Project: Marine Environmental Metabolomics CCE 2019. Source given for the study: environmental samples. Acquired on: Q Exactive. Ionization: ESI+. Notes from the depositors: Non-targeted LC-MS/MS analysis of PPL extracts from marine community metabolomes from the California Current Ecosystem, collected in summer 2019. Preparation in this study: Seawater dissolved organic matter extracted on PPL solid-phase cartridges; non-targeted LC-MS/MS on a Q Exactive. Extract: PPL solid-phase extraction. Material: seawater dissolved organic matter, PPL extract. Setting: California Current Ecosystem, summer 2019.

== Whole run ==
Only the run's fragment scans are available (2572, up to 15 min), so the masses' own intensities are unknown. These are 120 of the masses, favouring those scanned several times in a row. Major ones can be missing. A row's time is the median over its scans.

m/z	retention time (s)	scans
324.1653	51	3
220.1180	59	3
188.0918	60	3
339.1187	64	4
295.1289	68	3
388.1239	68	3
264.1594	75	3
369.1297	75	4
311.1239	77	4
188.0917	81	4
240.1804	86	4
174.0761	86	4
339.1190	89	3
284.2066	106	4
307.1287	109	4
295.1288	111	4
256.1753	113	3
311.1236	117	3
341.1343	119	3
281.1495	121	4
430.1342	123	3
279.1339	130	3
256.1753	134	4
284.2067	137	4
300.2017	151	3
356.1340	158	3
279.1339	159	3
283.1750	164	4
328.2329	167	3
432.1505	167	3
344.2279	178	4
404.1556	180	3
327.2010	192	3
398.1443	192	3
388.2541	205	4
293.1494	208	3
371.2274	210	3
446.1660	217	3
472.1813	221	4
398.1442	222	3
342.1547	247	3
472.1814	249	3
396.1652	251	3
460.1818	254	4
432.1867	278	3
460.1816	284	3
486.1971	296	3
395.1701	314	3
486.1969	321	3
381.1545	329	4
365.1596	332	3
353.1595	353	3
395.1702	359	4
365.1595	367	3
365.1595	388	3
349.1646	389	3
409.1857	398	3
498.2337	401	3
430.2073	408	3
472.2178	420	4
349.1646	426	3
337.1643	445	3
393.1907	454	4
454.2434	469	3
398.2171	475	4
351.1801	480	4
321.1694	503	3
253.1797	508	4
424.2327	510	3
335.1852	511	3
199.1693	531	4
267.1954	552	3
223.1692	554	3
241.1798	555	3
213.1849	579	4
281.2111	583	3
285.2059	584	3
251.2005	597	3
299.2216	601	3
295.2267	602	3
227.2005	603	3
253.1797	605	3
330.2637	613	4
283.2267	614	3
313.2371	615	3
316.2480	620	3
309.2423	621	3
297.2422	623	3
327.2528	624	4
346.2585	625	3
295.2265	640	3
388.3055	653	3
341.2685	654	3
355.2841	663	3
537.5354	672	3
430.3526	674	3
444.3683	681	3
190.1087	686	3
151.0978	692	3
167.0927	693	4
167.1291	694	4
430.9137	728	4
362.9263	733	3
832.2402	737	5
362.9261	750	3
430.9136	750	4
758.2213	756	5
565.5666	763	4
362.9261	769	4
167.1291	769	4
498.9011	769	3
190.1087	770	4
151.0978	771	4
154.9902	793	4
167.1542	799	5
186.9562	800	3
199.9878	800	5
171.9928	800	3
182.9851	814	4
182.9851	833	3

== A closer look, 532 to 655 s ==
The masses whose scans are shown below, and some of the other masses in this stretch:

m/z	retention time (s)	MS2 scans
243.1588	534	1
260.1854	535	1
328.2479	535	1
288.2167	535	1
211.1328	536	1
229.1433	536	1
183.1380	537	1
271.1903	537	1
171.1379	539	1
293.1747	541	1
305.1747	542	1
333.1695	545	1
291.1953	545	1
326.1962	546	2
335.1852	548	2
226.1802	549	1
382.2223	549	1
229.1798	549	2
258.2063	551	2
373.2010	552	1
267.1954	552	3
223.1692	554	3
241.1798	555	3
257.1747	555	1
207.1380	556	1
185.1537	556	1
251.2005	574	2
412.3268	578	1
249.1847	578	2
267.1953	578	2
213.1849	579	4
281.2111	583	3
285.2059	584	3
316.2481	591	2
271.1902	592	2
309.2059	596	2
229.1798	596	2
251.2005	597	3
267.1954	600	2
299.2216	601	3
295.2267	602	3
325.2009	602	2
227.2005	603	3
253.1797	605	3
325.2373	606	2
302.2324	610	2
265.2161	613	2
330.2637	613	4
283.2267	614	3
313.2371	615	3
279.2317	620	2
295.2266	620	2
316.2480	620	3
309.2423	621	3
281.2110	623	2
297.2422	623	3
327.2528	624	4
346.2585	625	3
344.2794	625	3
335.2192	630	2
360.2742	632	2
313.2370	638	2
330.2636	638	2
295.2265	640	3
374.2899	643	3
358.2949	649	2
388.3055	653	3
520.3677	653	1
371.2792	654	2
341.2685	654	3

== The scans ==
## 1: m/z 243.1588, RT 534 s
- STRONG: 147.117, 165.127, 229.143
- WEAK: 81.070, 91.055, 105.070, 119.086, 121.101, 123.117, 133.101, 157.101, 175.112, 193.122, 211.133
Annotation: Tentatively the lipid FA 12:2;O2 methyl ester (C13H22O4, [M+H]+). (p = 0.55).
Fragment ions:
  m/z 229.143 C12H21O4+ (loss of CH2)
  m/z 211.133 C12H19O3+ (loss of CH4O)
  m/z 193.122 C12H17O2+
  m/z 175.112 C12H15O+
  m/z 165.127 C11H17O+ (loss of C2H6O3)
  m/z 157.101 C12H13+
  m/z 147.117 C11H15+
  m/z 133.101 C10H13+
  m/z 123.117 C9H15+ (loss of C4H8O4)
  m/z 121.101 C9H13+ (loss of C4H10O4)
  m/z 119.086 C9H11+
  m/z 105.070 C8H9+
  m/z 91.055 C7H7+
  m/z 81.070 C6H9+ (loss of C7H14O4)

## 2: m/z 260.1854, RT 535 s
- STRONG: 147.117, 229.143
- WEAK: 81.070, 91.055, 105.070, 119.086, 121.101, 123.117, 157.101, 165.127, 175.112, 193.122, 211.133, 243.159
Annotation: Elutes with scan 1, and the two masses fit one molecule, C13H22O4, as [M+H]+ there and [M+NH4]+ here. The ion is then C13H26NO4+.
Fragment ions:
  m/z 243.159 C13H23O4+ (loss of NH3)
  m/z 229.143 C12H21O4+ (loss of CH5N)
  m/z 211.133 C12H19O3+
  m/z 193.122 C12H17O2+
  m/z 175.112 C12H15O+
  m/z 165.127 C11H17O+
  m/z 157.101 C12H13+
  m/z 147.117 C11H15+
  m/z 123.117 C9H15+ (loss of C4H11NO4)
  m/z 121.101 C9H13+
  m/z 119.086 C9H11+
  m/z 105.070 C8H9+
  m/z 81.070 C6H9+ (loss of C7H17NO4)

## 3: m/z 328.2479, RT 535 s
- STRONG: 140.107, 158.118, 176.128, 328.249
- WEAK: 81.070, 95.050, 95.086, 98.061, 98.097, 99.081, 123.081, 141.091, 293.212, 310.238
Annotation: [M+H]+ of C18H33NO4; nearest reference CC(C)CC1NC(=O)CCCCCCCC(C)OC(=O)CC1O, or a close isomer.
Fragment ions:
  m/z 328.249 precursor
  m/z 310.238 C18H32NO3+ (loss of H2O)
  m/z 176.128 C8H18NO3+ (loss of C10H16O)
  m/z 158.118 C8H16NO2+ (loss of C10H18O2)
  m/z 140.107 C8H14NO+ (loss of C10H20O3)
  m/z 123.081 C8H11O+

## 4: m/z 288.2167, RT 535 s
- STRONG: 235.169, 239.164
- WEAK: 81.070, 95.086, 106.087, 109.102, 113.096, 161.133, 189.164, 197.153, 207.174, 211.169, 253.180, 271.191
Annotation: C15H30NO4+; most likely C15H26O4 as [M+NH4]+. No structure assigned. (p = 0.96).
Fragment ions:
  m/z 271.191 C15H27O4+ (loss of NH3)
  m/z 253.180 C15H25O3+ (loss of H2O + NH3)
  m/z 239.164 C14H23O3+
  m/z 235.169 C15H23O2+ (loss of 2 H2O + NH3)
  m/z 211.169 C13H23O2+ (loss of C2H7NO2)
  m/z 207.174 C14H23O+
  m/z 109.102 C8H13+ (loss of C7H17NO4)

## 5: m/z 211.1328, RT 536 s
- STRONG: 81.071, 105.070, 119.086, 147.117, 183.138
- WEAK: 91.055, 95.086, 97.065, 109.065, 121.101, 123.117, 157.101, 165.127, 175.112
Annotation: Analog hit: FA 12:2;O2 | [M+H]+ | delta -18.0106 | -H2O. 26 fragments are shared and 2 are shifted. That gives C12H19O3+. The link is tentative.
Fragment ions:
  m/z 183.138 C11H19O2+ (loss of CO)
  m/z 175.112 C12H15O+ (loss of 2 H2O)
  m/z 165.127 C11H17O+ (loss of CH2O2)
  m/z 157.101 C12H13+ (loss of 3 H2O)
  m/z 147.117 C11H15+ (loss of CH2O2 + H2O)
  m/z 123.117 C9H15+ (loss of C3H4O3)
  m/z 121.101 C9H13+ (loss of C3H6O3)
  m/z 119.086 C9H11+ (loss of C3H8O3)
  m/z 109.065 C7H9O+ (loss of C5H10O2)
  m/z 105.070 C8H9+ (loss of C4H10O3)
  m/z 97.065 C6H9O+ (loss of C6H10O2)
  m/z 95.086 C7H11+ (loss of C5H8O3)
  m/z 91.055 C7H7+ (loss of C5H12O3)
  m/z 81.071 C6H9+ (loss of C6H10O3)

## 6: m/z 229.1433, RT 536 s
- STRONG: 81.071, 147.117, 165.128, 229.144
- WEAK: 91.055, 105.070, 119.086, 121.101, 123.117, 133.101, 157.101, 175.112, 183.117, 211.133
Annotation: Level 3: C12H20O4 | [M+H]+ | FA 12:2;O2 or isomer.
Fragment ions:
  m/z 229.144 precursor
  m/z 175.112 C12H15O+ (loss of 3 H2O)
  m/z 165.128 C11H17O+ (loss of CH2O2 + H2O)
  m/z 157.101 C12H13+
  m/z 147.117 C11H15+
  m/z 133.101 C10H13+
  m/z 123.117 C9H15+ (loss of C3H6O4)
  m/z 121.101 C9H13+ (loss of C3H8O4)
  m/z 119.086 C9H11+
  m/z 105.070 C8H9+
  m/z 91.055 C7H7+
  m/z 81.071 C6H9+ (loss of C6H12O4)

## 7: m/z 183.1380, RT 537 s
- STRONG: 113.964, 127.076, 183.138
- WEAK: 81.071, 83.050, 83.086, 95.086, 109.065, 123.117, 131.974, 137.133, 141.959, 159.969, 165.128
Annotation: Ion formula C11H19O2+; adduct and structure open. (p = 1.00).
Fragment ions:
  m/z 183.138 precursor
  m/z 137.133 C10H17+ (loss of CH2O2)
  m/z 127.076 C7H11O2+ (loss of C4H8)
  m/z 123.117 C9H15+ (loss of C2H4O2)
  m/z 109.065 C7H9O+ (loss of C4H10O)
  m/z 95.086 C7H11+ (loss of C4H8O2)
  m/z 83.086 C6H11+ (loss of C5H8O2)
  m/z 81.071 C6H9+ (loss of C5H10O2)

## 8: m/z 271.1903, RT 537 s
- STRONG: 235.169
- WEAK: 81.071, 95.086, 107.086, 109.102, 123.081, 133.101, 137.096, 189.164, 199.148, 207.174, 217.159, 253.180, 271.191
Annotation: Elutes with scan 4, and the two masses fit one molecule, C15H26O4, as [M+NH4]+ there and [M+H]+ here. Tentatively the lipid FA 15:2;O2 (C15H26O4, [M+H]+). (p = 0.60).
Fragment ions:
  m/z 271.191 precursor
  m/z 253.180 C15H25O3+ (loss of H2O)
  m/z 235.169 C15H23O2+ (loss of 2 H2O)
  m/z 217.159 C15H21O+ (loss of 3 H2O)
  m/z 207.174 C14H23O+ (loss of CH2O2 + H2O)
  m/z 199.148 C15H19+
  m/z 189.164 C14H21+
  m/z 137.096 C9H13O+ (loss of C6H14O3)
  m/z 133.101 C10H13+
  m/z 123.081 C8H11O+ (loss of C7H16O3)
  m/z 109.102 C8H13+ (loss of C7H14O4)
  m/z 107.086 C8H11+ (loss of C7H16O4)
  m/z 95.086 C7H11+ (loss of C8H16O4)
  m/z 81.071 C6H9+ (loss of C9H18O4)

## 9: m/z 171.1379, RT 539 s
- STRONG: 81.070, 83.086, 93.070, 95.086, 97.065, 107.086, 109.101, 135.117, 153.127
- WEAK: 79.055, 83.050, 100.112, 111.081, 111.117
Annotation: C10H19O2+; most likely C10H18O2 as [M+H]+. No structure assigned. (p = 0.97).
Chance of each structure for C10H18O2 [M+H]+:
  3-propan-2-ylheptane-2,6-dione, CC(=O)CCC(C(C)=O)C(C)C 11%
  delta-Decalactone, CCCCCC1CCCC(=O)O1 8%
  decane-2,9-dione, CC(=O)CCCCCCC(C)=O 4%
  other 77%
Fragment ions:
  m/z 153.127 C10H17O+ (loss of H2O)
  m/z 135.117 C10H15+ (loss of 2 H2O)
  m/z 111.117 C8H15+ (loss of C2H4O2)
  m/z 111.081 C7H11O+ (loss of C3H8O)
  m/z 109.101 C8H13+ (loss of C2H6O2)
  m/z 107.086 C8H11+
  m/z 97.065 C6H9O+ (loss of C4H10O)
  m/z 95.086 C7H11+ (loss of C3H8O2)
  m/z 93.070 C7H9+
  m/z 83.086 C6H11+ (loss of C4H8O2)
  m/z 83.050 C5H7O+ (loss of C5H12O)
  m/z 81.070 C6H9+ (loss of C4H10O2)
  m/z 79.055 C6H7+

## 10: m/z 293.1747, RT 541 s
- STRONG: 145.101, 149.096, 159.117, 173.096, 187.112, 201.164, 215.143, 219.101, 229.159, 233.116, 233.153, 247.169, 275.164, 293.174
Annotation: Ion formula C17H25O4+; adduct and structure open. (p = 1.00).
Fragment ions:
  m/z 293.174 precursor
  m/z 275.164 C17H23O3+ (loss of H2O)
  m/z 247.169 C16H23O2+ (loss of CH2O2)
  m/z 229.159 C16H21O+ (loss of CH2O2 + H2O)
  m/z 215.143 C15H19O+ (loss of C2H6O3)
  m/z 201.164 C15H21+ (loss of C2H4O4)
  m/z 187.112 C13H15O+ (loss of C4H10O3)
  m/z 173.096 C12H13O+ (loss of C5H12O3)
  m/z 159.117 C12H15+ (loss of C5H10O4)
  m/z 149.096 C10H13O+ (loss of C7H12O3)
  m/z 145.101 C11H13+ (loss of C6H12O4)

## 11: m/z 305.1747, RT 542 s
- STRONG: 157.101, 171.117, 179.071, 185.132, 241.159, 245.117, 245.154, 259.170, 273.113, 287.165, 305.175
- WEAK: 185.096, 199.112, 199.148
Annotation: Ion formula C18H25O4+; adduct and structure open. (p = 1.00).
Fragment ions:
  m/z 305.175 precursor
  m/z 287.165 C18H23O3+ (loss of H2O)
  m/z 259.170 C17H23O2+ (loss of CH2O2)
  m/z 245.154 C16H21O2+ (loss of C2H4O2)
  m/z 241.159 C17H21O+ (loss of CH2O2 + H2O)
  m/z 199.148 C15H19+ (loss of C3H6O4)
  m/z 199.112 C14H15O+ (loss of C4H10O3)
  m/z 185.132 C14H17+ (loss of C4H8O4)
  m/z 185.096 C13H13O+ (loss of C5H12O3)
  m/z 179.071 C10H11O3+ (loss of C8H14O)
  m/z 171.117 C13H15+ (loss of C5H10O4)
  m/z 157.101 C12H13+ (loss of C6H12O4)

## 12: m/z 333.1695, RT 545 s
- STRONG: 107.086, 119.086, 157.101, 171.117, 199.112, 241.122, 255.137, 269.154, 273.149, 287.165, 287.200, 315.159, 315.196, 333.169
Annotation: Ion formula C19H25O5+; adduct and structure open. (p = 1.00).
Fragment ions:
  m/z 333.169 precursor
  m/z 287.165 C18H23O3+ (loss of CH2O2)
  m/z 273.149 C17H21O3+ (loss of C2H4O2)
  m/z 269.154 C18H21O2+ (loss of CH2O2 + H2O)
  m/z 241.122 C16H17O2+ (loss of C3H8O3)
  m/z 199.112 C14H15O+ (loss of C5H10O4)
  m/z 171.117 C13H15+ (loss of C6H10O5)
  m/z 157.101 C12H13+ (loss of C7H12O5)
  m/z 119.086 C9H11+
  m/z 107.086 C8H11+

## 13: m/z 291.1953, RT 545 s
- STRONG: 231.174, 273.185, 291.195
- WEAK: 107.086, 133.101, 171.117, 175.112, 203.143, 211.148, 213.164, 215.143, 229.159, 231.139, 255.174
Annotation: C18H27O3+; most likely C18H26O3 as [M+H]+. No structure assigned. (p = 0.97).
Fragment ions:
  m/z 291.195 precursor
  m/z 273.185 C18H25O2+ (loss of H2O)
  m/z 255.174 C18H23O+ (loss of 2 H2O)
  m/z 231.174 C16H23O+ (loss of C2H4O2)
  m/z 231.139 C15H19O2+ (loss of C3H8O)
  m/z 229.159 C16H21O+ (loss of C2H6O2)
  m/z 215.143 C15H19O+ (loss of C3H8O2)
  m/z 213.164 C16H21+ (loss of C2H6O3)
  m/z 211.148 C16H19+
  m/z 203.143 C14H19O+ (loss of C4H8O2)
  m/z 175.112 C12H15O+ (loss of C6H12O2)
  m/z 171.117 C13H15+ (loss of C5H12O3)
  m/z 133.101 C10H13+ (loss of C8H14O3)
  m/z 107.086 C8H11+ (loss of C10H16O3)

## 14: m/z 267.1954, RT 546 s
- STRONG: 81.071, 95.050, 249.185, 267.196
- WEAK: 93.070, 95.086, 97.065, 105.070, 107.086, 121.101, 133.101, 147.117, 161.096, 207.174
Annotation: Ion formula C16H27O3+; adduct and structure open. (p = 1.00).
Fragment ions:
  m/z 267.196 precursor
  m/z 249.185 C16H25O2+ (loss of H2O)
  m/z 207.174 C14H23O+ (loss of C2H4O2)
  m/z 147.117 C11H15+ (loss of C5H12O3)
  m/z 133.101 C10H13+ (loss of C6H14O3)
  m/z 121.101 C9H13+ (loss of C7H14O3)
  m/z 107.086 C8H11+ (loss of C8H16O3)
  m/z 105.070 C8H9+ (loss of C8H18O3)
  m/z 97.065 C6H9O+ (loss of C10H18O2)
  m/z 95.086 C7H11+ (loss of C9H16O3)
  m/z 95.050 C6H7O+ (loss of C10H20O2)
  m/z 93.070 C7H9+ (loss of C9H18O3)
  m/z 81.071 C6H9+ (loss of C10H18O3)

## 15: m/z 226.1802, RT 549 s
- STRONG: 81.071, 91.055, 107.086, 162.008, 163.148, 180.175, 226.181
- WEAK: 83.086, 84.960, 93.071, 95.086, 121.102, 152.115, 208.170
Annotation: Ion formula C13H24NO2+; adduct and structure open. (p = 1.00).
Fragment ions:
  m/z 226.181 precursor
  m/z 208.170 C13H22NO+ (loss of H2O)
  m/z 180.175 C12H22N+ (loss of CH2O2)
  m/z 163.148 C12H19+ (loss of CH5NO2)
  m/z 121.102 C9H13+ (loss of C4H11NO2)
  m/z 107.086 C8H11+ (loss of C5H13NO2)
  m/z 95.086 C7H11+ (loss of C6H13NO2)
  m/z 93.071 C7H9+ (loss of C6H15NO2)
  m/z 91.055 C7H7+
  m/z 83.086 C6H11+ (loss of C7H13NO2)
  m/z 81.071 C6H9+ (loss of C7H15NO2)

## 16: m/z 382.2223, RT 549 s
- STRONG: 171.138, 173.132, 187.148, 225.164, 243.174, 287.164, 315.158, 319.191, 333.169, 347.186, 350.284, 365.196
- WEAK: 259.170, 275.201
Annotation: C20H32NO6+; most likely C20H28O6 as [M+NH4]+. No structure assigned. (p = 0.98).
Fragment ions:
  m/z 365.196 C20H29O6+ (loss of NH3)
  m/z 347.186 C20H27O5+ (loss of H2O + NH3)
  m/z 319.191 C19H27O4+ (loss of CH5NO2)
  m/z 287.164 C18H23O3+
  m/z 275.201 C18H27O2+ (loss of C2H5NO4)
  m/z 259.170 C17H23O2+ (loss of C3H9NO4)
  m/z 243.174 C17H23O+ (loss of C3H9NO5)
  m/z 225.164 C17H21+
  m/z 187.148 C14H19+ (loss of C6H13NO6)
  m/z 173.132 C13H17+
  m/z 171.138 C10H19O2+

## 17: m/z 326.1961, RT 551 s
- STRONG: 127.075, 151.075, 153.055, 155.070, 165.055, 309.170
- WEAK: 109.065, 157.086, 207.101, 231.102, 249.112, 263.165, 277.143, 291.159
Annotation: C17H28NO5+; most likely C17H24O5 as [M+NH4]+. No structure assigned. (p = 0.93).
Fragment ions:
  m/z 309.170 C17H25O5+ (loss of NH3)
  m/z 291.159 C17H23O4+ (loss of H2O + NH3)
  m/z 263.165 C16H23O3+ (loss of CH5NO2)
  m/z 249.112 C14H17O4+
  m/z 231.102 C14H15O3+
  m/z 207.101 C12H15O3+ (loss of C5H13NO2)
  m/z 165.055 C9H9O3+ (loss of C8H19NO2)
  m/z 157.086 C8H13O3+ (loss of C9H15NO2)
  m/z 155.070 C8H11O3+ (loss of C9H17NO2)
  m/z 153.055 C8H9O3+ (loss of C9H19NO2)
  m/z 151.075 C9H11O2+ (loss of C8H17NO3)
  m/z 127.075 C7H11O2+ (loss of C10H17NO3)
  m/z 109.065 C7H9O+

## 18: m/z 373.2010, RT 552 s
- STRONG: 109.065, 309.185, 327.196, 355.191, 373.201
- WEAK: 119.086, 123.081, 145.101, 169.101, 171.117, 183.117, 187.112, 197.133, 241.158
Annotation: Ion formula C22H29O5+; adduct and structure open. (p = 1.00).
Fragment ions:
  m/z 373.201 precursor
  m/z 355.191 C22H27O4+ (loss of H2O)
  m/z 327.196 C21H27O3+ (loss of CH2O2)
  m/z 309.185 C21H25O2+ (loss of CH2O2 + H2O)
  m/z 197.133 C15H17+ (loss of C7H12O5)
  m/z 187.112 C13H15O+ (loss of C9H14O4)
  m/z 183.117 C14H15+ (loss of C8H14O5)
  m/z 171.117 C13H15+
  m/z 169.101 C13H13+
  m/z 145.101 C11H13+
  m/z 123.081 C8H11O+
  m/z 119.086 C9H11+
  m/z 109.065 C7H9O+

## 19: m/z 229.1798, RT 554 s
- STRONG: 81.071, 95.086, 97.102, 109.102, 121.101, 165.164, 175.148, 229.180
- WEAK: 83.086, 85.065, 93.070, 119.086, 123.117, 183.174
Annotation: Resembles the [M+H-H2O]+ spectrum of Brassylic acid (O=C(O)CCCCCCCCCCCC(=O)O, m/z 227.1642); the precursor differs by +H2. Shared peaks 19, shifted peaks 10. Ion formula C13H25O3+. Suggests two more hydrogens (a reduced form). The formula is firmer than the structure.
Fragment ions:
  m/z 229.180 precursor
  m/z 183.174 C12H23O+ (loss of CH2O2)
  m/z 175.148 C13H19+ (loss of 3 H2O)
  m/z 165.164 C12H21+ (loss of CH2O2 + H2O)
  m/z 123.117 C9H15+ (loss of C4H10O3)
  m/z 121.101 C9H13+
  m/z 119.086 C9H11+
  m/z 109.102 C8H13+ (loss of C5H12O3)
  m/z 97.102 C7H13+ (loss of C6H12O3)
  m/z 95.086 C7H11+ (loss of C6H14O3)
  m/z 93.070 C7H9+
  m/z 85.065 C5H9O+ (loss of C8H16O2)
  m/z 83.086 C6H11+ (loss of C7H14O3)
  m/z 81.071 C6H9+ (loss of C7H16O3)

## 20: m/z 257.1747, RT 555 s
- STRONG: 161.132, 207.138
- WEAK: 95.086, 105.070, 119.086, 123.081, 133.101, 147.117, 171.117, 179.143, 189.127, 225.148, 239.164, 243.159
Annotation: C14H25O4+; most likely C14H24O4 as [M+H]+. No structure assigned. (p = 0.97).
Fragment ions:
  m/z 243.159 C13H23O4+ (loss of CH2)
  m/z 225.148 C13H21O3+ (loss of CH4O)
  m/z 207.138 C13H19O2+
  m/z 189.127 C13H17O+
  m/z 179.143 C12H19O+ (loss of C2H6O3)
  m/z 171.117 C13H15+
  m/z 161.132 C12H17+
  m/z 147.117 C11H15+
  m/z 133.101 C10H13+
  m/z 123.081 C8H11O+ (loss of C6H14O3)
  m/z 119.086 C9H11+
  m/z 105.070 C8H9+
  m/z 95.086 C7H11+ (loss of C7H14O4)

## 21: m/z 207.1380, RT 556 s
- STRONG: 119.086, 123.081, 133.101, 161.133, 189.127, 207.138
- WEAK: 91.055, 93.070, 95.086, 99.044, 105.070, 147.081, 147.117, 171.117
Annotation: Ion formula C13H19O2+; adduct and structure open. (p = 1.00).
Fragment ions:
  m/z 207.138 precursor
  m/z 189.127 C13H17O+ (loss of H2O)
  m/z 171.117 C13H15+ (loss of 2 H2O)
  m/z 161.133 C12H17+ (loss of CH2O2)
  m/z 147.117 C11H15+ (loss of C2H4O2)
  m/z 147.081 C10H11O+ (loss of C3H8O)
  m/z 133.101 C10H13+ (loss of C3H6O2)
  m/z 123.081 C8H11O+ (loss of C5H8O)
  m/z 119.086 C9H11+ (loss of C4H8O2)
  m/z 105.070 C8H9+ (loss of C5H10O2)
  m/z 99.044 C5H7O2+ (loss of C8H12)
  m/z 95.086 C7H11+ (loss of C6H8O2)
  m/z 93.070 C7H9+ (loss of C6H10O2)
  m/z 91.055 C7H7+ (loss of C6H12O2)

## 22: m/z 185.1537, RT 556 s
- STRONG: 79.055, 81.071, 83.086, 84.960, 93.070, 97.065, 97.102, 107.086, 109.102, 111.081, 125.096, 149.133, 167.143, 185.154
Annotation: C11H21O2+; most likely C11H20O2 as [M+H]+. No structure assigned. (p = 0.84).
Fragment ions:
  m/z 185.154 precursor
  m/z 167.143 C11H19O+ (loss of H2O)
  m/z 149.133 C11H17+ (loss of 2 H2O)
  m/z 125.096 C8H13O+ (loss of C3H8O)
  m/z 111.081 C7H11O+ (loss of C4H10O)
  m/z 109.102 C8H13+ (loss of C3H8O2)
  m/z 107.086 C8H11+
  m/z 97.102 C7H13+ (loss of C4H8O2)
  m/z 97.065 C6H9O+ (loss of C5H12O)
  m/z 93.070 C7H9+
  m/z 83.086 C6H11+ (loss of C5H10O2)
  m/z 81.071 C6H9+ (loss of C5H12O2)
  m/z 79.055 C6H7+

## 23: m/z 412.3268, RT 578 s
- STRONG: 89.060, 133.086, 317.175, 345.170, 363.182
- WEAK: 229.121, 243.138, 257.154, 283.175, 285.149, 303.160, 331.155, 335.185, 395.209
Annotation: Best ion formula, uncertain: C20H46NO7+.

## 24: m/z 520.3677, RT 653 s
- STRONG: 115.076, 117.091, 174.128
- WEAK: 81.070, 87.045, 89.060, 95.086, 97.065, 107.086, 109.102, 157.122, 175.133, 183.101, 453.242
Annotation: Small ions: 174.128 C12H16N+, 157.122 C9H17O2+, 117.091 C6H13O2+, 115.076 C6H11O2+, 109.102 C8H13+, 107.086 C8H11+, 97.065 C6H9O+, 95.086 C7H11+, 89.060 C4H9O2+, 87.045 C4H7O2+, 81.070 C6H9+.

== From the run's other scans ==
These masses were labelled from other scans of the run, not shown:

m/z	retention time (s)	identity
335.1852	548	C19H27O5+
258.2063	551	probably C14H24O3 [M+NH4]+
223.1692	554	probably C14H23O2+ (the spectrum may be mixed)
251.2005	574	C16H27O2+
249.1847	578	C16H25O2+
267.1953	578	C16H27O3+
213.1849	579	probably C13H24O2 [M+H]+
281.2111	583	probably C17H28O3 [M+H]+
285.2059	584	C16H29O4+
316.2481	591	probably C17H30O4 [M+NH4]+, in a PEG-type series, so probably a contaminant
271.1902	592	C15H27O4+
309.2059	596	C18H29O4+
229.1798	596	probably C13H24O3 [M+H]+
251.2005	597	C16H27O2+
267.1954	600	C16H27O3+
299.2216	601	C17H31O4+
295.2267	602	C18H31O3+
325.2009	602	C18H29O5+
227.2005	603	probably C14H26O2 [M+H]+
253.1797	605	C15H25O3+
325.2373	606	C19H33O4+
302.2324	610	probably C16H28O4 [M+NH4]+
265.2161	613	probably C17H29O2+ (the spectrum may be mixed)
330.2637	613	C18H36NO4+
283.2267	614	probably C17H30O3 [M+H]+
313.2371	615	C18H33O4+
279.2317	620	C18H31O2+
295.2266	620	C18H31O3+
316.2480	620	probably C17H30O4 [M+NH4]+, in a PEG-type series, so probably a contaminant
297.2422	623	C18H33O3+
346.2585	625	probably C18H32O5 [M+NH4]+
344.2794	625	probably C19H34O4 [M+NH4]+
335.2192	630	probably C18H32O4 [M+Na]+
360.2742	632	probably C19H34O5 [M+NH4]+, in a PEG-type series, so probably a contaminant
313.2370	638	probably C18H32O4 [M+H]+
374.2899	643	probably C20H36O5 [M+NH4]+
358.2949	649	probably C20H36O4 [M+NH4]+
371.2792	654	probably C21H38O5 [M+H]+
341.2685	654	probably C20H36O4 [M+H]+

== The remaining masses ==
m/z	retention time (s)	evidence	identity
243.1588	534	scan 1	tentatively FA 12:2;O2 methyl ester, C13H22O4 [M+H]+
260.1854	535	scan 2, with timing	probably [M+NH4]+ of the molecule that gives 243.1588 (tentatively FA 12:2;O2 methyl ester)
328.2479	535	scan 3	tentatively CC(C)CC1NC(=O)CCCCCCCC(C)OC(=O)CC1O or an isomer, C18H33NO4 [M+H]+
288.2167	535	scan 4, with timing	probably [M+NH4]+ of the molecule that gives 271.1903 (tentatively FA 15:2;O2)
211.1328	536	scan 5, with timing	probably [M+H-H2O]+ of the molecule that gives 229.1433 (tentatively FA 12:2;O2 or an isomer)
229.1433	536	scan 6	tentatively FA 12:2;O2 or an isomer, C12H20O4 [M+H]+
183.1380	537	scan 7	C11H19O2+
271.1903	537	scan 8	tentatively FA 15:2;O2, C15H26O4 [M+H]+
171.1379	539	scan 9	probably C10H18O2 [M+H]+
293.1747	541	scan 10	C17H25O4+
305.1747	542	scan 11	C18H25O4+
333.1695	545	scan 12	C19H25O5+
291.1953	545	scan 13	probably C18H26O3 [M+H]+
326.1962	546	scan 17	probably C17H24O5 [M+NH4]+
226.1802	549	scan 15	C13H24NO2+
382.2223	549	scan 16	probably C20H28O6 [M+NH4]+
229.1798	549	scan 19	C13H25O3+
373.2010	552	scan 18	C22H29O5+
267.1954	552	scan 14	C16H27O3+
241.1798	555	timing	probably [M+H]+ of the molecule that gives 258.2063 (C14H24O3)
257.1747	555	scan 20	probably C14H24O4 [M+H]+
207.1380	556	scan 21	C13H19O2+
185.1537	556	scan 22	probably C11H20O2 [M+H]+
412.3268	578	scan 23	tentatively C20H46NO7+
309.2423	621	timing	probably [M+H-H2O]+ of the molecule that gives 344.2794 (C19H34O4)
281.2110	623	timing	probably [M+H-H2O]+ of the molecule that gives 316.2480 (C17H30O4), in a PEG-type series, so probably a contaminant
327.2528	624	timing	probably [M+H]+ of the molecule that gives 344.2794 (C19H34O4)
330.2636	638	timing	probably [M+NH4]+ of the molecule that gives 313.2370 (C18H32O4)
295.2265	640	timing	probably [M+H-H2O]+ of the molecule that gives 313.2370 (C18H32O4)
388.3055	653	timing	probably [M+NH4]+ of the molecule that gives 371.2792 (C21H38O5)
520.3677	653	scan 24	unknown

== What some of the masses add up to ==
- At 534 s, 2 masses probably come from one molecule, tentatively FA 12:2;O2 methyl ester (C13H22O4): 243.1588 [M+H]+ and 260.1854 [M+NH4]+.
- At 536 s, 2 masses probably come from one molecule, tentatively FA 12:2;O2 or an isomer (C12H20O4): 229.1433 [M+H]+ and 211.1328 [M+H-H2O]+.
- At 537 s, 2 masses probably come from one molecule, tentatively FA 15:2;O2 (C15H26O4): 271.1903 [M+H]+ and 288.2167 [M+NH4]+.
- At 551 s, 2 masses probably come from one molecule, C14H24O3: 258.2063 [M+NH4]+ and 241.1798 [M+H]+.
- At 620 s, 2 masses probably come from one molecule, C17H30O4, in a PEG-type series, so probably a contaminant: 316.2480 [M+NH4]+ and 281.2110 [M+H-H2O]+.
- At 625 s, 3 masses probably come from one molecule, C19H34O4: 344.2794 [M+NH4]+, 327.2528 [M+H]+ and 309.2423 [M+H-H2O]+.
- At 638 s, 3 masses probably come from one molecule, C18H32O4: 313.2370 [M+H]+, 330.2636 [M+NH4]+ and 295.2265 [M+H-H2O]+.
- At 654 s, 2 masses probably come from one molecule, C21H38O5: 371.2792 [M+H]+ and 388.3055 [M+NH4]+.